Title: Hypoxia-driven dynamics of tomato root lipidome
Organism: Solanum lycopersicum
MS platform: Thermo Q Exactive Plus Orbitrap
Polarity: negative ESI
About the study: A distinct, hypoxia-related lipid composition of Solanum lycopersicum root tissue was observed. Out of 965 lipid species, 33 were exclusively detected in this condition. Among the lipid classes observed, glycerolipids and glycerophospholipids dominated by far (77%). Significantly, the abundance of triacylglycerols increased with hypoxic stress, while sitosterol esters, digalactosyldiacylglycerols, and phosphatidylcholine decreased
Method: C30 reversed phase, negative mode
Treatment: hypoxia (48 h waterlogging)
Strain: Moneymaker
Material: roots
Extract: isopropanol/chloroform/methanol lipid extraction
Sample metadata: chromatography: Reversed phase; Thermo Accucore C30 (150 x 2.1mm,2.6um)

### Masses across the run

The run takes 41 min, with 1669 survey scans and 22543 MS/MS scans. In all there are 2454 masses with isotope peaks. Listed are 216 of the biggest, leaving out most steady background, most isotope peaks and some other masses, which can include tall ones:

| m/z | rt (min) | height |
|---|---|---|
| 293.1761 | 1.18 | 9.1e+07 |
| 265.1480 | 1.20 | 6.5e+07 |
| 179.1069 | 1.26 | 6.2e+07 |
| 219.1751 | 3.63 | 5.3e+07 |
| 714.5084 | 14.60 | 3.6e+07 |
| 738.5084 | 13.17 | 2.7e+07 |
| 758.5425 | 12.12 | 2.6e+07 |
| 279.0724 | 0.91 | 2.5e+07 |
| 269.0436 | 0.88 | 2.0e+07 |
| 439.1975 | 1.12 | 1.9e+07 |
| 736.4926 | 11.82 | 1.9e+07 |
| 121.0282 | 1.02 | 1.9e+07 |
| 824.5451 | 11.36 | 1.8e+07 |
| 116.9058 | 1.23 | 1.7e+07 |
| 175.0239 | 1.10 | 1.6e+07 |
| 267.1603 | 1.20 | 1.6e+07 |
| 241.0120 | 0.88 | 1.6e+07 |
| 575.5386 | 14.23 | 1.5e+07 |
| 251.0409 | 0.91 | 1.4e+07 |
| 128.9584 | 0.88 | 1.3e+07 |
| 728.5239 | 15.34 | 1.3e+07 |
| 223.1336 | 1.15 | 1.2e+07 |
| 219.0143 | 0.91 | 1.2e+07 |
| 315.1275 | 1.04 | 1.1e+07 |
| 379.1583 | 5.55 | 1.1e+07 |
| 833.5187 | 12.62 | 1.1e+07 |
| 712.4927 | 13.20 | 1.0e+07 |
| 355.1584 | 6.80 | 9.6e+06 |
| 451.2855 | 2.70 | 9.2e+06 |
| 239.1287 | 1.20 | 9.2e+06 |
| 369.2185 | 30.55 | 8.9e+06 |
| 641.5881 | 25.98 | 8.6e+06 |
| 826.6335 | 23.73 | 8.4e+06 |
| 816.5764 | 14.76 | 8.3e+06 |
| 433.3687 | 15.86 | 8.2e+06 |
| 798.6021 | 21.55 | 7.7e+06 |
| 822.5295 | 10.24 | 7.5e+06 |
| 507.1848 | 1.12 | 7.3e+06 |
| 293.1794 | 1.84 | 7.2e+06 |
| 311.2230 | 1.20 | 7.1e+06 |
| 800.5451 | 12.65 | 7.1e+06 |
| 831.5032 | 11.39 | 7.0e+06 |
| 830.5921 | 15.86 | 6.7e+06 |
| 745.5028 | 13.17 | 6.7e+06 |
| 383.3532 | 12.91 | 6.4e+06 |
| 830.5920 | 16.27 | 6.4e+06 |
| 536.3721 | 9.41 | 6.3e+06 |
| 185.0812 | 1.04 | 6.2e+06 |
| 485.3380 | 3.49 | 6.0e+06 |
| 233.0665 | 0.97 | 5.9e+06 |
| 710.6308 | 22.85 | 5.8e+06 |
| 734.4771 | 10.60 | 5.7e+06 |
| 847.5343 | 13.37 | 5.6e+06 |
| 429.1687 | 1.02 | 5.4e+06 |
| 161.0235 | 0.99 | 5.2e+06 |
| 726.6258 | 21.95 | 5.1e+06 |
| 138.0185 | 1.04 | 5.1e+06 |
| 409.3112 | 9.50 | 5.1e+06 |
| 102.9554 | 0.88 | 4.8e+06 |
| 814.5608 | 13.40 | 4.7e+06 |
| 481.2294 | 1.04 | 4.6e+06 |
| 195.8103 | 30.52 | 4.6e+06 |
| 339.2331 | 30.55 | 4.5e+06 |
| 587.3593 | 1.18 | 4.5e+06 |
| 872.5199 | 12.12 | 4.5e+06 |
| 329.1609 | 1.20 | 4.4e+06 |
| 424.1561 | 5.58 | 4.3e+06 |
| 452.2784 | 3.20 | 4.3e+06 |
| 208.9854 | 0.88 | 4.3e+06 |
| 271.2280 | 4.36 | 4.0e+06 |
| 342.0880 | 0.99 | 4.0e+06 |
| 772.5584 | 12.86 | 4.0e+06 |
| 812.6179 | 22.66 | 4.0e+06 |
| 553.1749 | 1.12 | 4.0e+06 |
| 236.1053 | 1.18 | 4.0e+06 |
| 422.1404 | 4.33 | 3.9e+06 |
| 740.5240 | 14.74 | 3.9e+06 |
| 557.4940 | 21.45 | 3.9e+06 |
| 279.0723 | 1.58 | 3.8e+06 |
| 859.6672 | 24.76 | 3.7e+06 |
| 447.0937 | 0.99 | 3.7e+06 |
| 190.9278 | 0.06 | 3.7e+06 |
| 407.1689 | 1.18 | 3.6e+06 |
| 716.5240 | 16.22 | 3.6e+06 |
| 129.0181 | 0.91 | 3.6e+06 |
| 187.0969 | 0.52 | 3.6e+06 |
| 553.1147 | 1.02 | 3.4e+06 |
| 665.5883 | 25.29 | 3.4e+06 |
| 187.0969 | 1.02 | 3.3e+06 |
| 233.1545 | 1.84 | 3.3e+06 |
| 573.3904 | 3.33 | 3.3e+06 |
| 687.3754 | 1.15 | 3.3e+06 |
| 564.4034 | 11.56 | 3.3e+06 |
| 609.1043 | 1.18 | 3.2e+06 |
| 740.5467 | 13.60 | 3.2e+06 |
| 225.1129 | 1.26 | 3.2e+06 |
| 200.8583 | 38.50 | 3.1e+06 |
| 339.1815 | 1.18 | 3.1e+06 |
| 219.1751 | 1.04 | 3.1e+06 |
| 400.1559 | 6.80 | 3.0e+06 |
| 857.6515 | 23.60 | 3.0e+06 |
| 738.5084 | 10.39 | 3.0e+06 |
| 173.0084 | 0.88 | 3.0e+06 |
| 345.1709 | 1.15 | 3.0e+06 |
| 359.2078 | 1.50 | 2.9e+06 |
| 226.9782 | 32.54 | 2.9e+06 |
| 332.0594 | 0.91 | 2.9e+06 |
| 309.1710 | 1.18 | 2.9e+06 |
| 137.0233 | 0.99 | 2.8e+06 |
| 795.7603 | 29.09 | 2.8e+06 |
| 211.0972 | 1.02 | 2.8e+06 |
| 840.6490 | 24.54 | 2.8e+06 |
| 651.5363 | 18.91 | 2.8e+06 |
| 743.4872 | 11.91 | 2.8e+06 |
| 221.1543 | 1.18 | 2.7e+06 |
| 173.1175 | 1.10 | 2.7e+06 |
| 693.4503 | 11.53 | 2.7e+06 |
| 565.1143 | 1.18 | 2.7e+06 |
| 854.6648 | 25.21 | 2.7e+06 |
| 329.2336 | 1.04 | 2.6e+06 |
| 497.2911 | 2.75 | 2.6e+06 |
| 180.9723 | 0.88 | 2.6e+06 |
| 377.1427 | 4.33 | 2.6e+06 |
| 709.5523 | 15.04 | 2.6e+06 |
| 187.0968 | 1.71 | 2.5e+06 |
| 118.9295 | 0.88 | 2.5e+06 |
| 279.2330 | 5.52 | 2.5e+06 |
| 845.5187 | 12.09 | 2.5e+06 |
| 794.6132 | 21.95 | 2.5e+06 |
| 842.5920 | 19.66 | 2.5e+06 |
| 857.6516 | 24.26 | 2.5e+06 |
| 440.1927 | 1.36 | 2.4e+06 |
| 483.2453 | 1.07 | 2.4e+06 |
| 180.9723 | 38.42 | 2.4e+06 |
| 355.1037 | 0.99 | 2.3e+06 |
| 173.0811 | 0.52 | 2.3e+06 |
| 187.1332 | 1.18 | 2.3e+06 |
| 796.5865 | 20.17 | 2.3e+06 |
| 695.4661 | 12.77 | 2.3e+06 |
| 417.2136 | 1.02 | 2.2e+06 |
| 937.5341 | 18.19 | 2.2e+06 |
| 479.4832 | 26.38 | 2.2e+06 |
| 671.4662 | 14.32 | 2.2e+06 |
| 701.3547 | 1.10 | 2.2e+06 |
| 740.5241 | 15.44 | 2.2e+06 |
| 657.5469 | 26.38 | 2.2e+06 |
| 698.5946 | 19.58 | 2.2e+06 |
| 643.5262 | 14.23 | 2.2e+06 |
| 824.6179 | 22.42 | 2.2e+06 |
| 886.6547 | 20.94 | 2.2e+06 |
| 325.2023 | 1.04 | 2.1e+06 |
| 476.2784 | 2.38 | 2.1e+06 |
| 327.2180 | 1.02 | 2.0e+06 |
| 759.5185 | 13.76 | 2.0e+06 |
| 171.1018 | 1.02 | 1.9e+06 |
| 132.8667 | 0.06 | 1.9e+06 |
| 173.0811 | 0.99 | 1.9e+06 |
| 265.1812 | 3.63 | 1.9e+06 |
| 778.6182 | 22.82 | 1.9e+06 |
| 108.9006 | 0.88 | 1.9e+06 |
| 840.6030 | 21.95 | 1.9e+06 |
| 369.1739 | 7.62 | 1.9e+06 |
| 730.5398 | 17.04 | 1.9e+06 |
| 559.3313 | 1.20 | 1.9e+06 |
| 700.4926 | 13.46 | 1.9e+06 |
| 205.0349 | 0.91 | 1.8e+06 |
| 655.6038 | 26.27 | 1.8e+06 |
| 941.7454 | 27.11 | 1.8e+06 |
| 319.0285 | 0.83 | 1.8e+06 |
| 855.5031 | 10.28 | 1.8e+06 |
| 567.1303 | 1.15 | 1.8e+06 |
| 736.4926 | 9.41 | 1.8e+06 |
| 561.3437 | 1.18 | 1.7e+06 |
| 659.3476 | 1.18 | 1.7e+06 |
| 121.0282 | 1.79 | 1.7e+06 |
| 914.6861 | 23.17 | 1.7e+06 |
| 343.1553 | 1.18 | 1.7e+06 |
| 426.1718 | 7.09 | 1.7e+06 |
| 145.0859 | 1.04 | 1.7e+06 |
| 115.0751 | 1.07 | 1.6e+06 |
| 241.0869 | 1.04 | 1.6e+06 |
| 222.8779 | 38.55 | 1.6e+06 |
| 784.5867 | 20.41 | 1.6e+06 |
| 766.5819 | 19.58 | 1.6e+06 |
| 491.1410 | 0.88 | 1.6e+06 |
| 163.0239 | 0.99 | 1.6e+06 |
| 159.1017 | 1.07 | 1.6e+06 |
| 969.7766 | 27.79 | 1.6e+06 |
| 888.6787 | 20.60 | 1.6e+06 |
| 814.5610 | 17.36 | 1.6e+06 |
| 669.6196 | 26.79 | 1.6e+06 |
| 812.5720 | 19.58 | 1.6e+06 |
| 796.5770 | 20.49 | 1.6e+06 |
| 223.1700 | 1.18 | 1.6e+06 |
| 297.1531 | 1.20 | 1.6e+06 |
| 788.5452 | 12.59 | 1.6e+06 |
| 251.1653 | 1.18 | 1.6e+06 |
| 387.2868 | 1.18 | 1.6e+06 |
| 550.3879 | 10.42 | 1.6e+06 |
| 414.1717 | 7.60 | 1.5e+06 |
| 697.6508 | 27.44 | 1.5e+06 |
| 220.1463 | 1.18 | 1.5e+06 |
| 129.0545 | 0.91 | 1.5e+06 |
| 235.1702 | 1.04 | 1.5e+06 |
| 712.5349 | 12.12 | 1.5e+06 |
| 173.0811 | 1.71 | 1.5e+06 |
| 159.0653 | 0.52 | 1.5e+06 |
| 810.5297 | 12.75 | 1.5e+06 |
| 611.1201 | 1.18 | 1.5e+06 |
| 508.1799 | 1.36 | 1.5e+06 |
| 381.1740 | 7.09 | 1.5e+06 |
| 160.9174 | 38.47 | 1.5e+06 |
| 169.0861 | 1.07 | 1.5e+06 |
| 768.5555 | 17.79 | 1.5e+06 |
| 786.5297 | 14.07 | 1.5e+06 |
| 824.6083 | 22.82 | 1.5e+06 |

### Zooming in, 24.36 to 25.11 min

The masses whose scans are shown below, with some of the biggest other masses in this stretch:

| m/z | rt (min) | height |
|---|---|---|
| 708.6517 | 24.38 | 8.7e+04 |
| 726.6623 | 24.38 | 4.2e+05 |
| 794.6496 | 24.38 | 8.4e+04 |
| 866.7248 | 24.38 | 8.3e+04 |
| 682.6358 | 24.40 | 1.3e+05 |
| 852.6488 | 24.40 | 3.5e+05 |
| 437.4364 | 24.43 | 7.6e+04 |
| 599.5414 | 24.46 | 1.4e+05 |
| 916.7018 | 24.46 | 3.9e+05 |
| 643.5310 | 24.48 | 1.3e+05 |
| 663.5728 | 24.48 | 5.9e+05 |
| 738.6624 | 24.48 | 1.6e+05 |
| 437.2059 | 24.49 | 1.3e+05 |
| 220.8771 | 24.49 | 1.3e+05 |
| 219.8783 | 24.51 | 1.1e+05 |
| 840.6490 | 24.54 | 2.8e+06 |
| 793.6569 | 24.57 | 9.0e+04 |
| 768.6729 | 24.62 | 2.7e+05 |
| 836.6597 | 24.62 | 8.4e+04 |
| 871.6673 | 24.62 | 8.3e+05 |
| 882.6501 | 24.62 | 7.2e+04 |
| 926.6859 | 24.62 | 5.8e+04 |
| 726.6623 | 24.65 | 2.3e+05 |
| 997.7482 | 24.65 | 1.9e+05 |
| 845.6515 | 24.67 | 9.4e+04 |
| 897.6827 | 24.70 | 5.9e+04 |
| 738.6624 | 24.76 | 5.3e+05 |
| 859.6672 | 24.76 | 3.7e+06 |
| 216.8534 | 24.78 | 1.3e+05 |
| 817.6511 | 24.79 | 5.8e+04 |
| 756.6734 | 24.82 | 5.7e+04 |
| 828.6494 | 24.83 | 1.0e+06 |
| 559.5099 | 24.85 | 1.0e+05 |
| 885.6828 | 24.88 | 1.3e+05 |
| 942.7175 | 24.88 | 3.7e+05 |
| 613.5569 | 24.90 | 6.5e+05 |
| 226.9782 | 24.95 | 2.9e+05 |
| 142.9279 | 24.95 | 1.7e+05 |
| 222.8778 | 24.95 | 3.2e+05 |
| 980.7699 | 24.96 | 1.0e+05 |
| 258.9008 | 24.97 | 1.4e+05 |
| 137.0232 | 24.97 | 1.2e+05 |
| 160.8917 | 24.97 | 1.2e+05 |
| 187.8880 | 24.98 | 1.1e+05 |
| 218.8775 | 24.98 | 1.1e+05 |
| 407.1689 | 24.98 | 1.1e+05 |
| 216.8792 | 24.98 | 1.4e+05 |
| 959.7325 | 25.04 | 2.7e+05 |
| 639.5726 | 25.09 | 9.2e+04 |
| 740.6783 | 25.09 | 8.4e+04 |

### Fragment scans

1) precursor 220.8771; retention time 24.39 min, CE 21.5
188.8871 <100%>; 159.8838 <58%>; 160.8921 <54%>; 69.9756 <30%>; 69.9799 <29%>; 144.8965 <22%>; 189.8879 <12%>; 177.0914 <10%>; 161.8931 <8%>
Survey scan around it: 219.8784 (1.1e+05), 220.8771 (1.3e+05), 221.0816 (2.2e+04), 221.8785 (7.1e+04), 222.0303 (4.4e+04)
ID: Likely inorganic or metal-containing ion.

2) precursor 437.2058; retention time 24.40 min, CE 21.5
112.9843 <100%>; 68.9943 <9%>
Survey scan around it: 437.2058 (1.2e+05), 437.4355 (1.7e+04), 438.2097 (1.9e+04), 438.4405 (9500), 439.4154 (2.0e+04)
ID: Ion formula probably C23H30N2NaO5-. This ion alone may not settle the call.

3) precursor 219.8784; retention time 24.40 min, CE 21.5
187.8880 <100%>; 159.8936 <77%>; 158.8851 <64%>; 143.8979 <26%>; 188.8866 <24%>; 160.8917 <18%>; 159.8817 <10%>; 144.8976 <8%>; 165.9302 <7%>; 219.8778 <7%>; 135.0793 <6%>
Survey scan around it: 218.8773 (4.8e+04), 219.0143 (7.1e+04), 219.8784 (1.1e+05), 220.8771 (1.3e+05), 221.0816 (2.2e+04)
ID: Likely inorganic or metal-containing ion.

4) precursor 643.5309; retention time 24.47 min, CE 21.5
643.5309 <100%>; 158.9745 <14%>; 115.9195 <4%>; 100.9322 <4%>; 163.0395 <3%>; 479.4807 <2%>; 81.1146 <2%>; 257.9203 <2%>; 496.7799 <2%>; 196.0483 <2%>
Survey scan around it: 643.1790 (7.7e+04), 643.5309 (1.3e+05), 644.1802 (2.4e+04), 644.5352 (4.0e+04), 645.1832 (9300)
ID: Likely inorganic or metal-containing ion.

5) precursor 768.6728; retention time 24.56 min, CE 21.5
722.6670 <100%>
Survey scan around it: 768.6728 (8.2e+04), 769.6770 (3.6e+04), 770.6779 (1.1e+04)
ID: The ion is C46H90NO7-. Class: Sphingolipids.
Peak assignments: 722.6670 = C45H88NO5-

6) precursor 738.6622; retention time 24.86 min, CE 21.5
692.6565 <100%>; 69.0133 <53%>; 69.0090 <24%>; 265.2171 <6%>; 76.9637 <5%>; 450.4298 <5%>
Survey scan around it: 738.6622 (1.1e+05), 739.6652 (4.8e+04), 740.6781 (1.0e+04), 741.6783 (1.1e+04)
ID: Precursor loses CH2O2 to 692.6565.

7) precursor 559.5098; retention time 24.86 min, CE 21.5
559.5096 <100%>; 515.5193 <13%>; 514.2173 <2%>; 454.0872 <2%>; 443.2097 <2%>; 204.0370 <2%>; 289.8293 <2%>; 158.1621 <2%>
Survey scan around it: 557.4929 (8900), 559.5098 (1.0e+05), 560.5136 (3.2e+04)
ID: Tentative formulas, best first: C37H67O3-, score 0.22. Precursor loses CO2 to 515.5193.

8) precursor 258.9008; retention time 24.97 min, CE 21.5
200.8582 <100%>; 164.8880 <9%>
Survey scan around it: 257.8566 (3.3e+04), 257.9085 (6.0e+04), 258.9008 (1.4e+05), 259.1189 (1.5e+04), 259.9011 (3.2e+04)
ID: Likely inorganic or metal-containing ion. A better scan would help confirm this.

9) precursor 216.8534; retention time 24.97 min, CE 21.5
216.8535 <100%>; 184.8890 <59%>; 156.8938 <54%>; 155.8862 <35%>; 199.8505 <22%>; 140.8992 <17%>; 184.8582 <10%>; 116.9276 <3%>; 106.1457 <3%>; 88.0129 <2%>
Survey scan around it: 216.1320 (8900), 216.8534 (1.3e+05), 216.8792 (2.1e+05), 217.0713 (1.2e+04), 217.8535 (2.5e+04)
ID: Likely inorganic or metal-containing ion. The spectrum may be mixed.

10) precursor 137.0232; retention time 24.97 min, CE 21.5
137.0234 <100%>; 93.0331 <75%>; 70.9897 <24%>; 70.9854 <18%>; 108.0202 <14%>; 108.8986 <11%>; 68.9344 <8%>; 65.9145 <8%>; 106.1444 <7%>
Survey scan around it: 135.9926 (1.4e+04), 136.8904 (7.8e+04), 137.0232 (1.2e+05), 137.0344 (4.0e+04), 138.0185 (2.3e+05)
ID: Likely inorganic or metal-containing ion. A better scan would help confirm this. The spectrum may be mixed.

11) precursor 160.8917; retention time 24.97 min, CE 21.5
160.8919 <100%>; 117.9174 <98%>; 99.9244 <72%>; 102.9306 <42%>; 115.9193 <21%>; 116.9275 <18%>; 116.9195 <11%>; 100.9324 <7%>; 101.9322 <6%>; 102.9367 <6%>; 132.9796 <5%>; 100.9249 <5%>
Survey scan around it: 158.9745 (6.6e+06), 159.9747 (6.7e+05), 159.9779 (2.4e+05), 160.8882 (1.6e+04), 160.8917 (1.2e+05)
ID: Likely inorganic or metal-containing ion. The spectrum may be mixed.

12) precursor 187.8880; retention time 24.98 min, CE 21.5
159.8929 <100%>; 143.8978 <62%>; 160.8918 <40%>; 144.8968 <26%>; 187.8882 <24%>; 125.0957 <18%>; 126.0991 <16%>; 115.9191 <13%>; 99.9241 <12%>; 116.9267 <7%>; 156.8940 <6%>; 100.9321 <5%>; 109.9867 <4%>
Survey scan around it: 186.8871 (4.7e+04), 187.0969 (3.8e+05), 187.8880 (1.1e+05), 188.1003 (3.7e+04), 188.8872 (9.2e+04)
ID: Likely inorganic or metal-containing ion.

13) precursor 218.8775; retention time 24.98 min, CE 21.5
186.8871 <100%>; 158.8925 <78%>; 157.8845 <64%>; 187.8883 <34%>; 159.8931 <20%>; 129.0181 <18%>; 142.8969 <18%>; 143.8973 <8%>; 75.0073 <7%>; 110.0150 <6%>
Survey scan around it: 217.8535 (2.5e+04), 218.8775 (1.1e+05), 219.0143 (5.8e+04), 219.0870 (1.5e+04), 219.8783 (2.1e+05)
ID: Likely inorganic or metal-containing ion.

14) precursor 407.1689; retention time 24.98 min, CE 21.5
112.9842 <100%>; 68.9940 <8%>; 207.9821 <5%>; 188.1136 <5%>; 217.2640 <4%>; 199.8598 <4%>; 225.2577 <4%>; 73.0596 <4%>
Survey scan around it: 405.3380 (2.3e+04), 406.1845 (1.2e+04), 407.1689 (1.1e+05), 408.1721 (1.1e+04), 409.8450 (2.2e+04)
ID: The ion is C19H26F3O6-. This ion alone may not settle the call.

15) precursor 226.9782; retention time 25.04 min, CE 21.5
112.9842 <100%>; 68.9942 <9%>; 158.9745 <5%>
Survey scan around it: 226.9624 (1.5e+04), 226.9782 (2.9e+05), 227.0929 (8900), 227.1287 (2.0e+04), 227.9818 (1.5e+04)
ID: Likely inorganic or metal-containing ion. A better scan would help confirm this.

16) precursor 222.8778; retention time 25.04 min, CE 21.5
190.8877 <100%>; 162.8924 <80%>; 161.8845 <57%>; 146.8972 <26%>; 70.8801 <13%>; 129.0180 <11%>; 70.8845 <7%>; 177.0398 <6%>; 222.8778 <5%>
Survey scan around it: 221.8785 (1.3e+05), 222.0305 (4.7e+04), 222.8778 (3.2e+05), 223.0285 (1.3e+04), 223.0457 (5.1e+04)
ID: Likely inorganic or metal-containing ion.

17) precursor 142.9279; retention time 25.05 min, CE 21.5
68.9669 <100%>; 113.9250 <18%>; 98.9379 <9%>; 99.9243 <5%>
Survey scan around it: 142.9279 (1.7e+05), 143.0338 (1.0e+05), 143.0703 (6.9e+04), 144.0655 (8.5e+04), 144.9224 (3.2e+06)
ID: Likely inorganic or metal-containing ion. The spectrum may be mixed.

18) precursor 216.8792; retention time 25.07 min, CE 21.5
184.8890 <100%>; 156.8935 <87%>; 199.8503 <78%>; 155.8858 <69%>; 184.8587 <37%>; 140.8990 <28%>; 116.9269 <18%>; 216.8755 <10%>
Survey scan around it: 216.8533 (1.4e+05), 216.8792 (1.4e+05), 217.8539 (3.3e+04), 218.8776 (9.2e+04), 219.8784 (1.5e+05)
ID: Likely inorganic or metal-containing ion. The spectrum may be mixed.

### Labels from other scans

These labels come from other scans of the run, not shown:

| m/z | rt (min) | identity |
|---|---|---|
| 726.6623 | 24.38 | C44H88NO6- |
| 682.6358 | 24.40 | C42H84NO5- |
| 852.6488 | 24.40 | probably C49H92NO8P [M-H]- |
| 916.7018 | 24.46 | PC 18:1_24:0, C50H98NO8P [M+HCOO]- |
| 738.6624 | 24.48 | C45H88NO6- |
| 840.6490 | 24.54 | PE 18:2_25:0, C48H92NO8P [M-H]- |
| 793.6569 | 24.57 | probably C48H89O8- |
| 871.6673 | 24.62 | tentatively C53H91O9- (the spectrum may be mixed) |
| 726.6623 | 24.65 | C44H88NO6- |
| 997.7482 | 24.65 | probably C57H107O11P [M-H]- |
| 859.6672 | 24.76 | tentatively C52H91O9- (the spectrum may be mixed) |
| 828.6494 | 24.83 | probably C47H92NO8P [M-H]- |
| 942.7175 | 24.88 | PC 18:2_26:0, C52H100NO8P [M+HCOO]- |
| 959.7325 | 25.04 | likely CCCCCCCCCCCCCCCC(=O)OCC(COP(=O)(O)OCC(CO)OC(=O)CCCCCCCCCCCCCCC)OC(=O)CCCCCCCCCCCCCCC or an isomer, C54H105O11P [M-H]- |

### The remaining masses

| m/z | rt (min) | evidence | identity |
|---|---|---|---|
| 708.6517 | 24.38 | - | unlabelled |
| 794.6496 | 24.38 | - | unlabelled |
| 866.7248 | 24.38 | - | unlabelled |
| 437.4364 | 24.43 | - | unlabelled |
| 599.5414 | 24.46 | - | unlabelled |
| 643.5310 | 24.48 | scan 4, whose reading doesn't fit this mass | unlabelled |
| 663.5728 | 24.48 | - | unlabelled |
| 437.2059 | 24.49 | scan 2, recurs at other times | tentatively C23H30N2NaO5- (perhaps background, or a peak's tail) |
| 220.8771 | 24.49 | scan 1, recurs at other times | probably an inorganic or metal-containing ion (perhaps background, or a peak's tail) |
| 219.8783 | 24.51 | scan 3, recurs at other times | probably an inorganic or metal-containing ion (perhaps background, or a peak's tail) |
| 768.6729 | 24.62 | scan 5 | C46H90NO7- |
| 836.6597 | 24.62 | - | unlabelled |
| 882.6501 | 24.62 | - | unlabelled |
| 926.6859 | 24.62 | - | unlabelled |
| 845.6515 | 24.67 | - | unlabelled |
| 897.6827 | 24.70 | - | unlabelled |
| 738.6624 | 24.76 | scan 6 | unlabelled |
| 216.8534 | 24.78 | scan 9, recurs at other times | probably an inorganic or metal-containing ion (perhaps background, or a peak's tail) |
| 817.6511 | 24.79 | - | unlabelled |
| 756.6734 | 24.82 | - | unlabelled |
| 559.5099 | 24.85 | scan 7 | unlabelled |
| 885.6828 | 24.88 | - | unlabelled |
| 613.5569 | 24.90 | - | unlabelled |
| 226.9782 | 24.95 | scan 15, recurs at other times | probably an inorganic or metal-containing ion (perhaps background, or a peak's tail) |
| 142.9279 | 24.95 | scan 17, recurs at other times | probably an inorganic or metal-containing ion (perhaps background, or a peak's tail) |
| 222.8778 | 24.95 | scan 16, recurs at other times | probably an inorganic or metal-containing ion (perhaps background, or a peak's tail) |
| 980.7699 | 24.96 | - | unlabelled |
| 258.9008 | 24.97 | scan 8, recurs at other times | probably an inorganic or metal-containing ion (perhaps background, or a peak's tail) |
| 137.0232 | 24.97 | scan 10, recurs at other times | probably an inorganic or metal-containing ion (perhaps background, or a peak's tail) |
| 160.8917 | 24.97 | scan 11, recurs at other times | probably an inorganic or metal-containing ion (perhaps background, or a peak's tail) |
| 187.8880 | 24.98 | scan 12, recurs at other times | probably an inorganic or metal-containing ion (perhaps background, or a peak's tail) |
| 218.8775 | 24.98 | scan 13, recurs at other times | probably an inorganic or metal-containing ion (perhaps background, or a peak's tail) |
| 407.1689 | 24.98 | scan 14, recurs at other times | probably C19H26F3O6- (perhaps background, or a peak's tail) |
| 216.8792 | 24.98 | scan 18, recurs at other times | probably an inorganic or metal-containing ion (perhaps background, or a peak's tail) |
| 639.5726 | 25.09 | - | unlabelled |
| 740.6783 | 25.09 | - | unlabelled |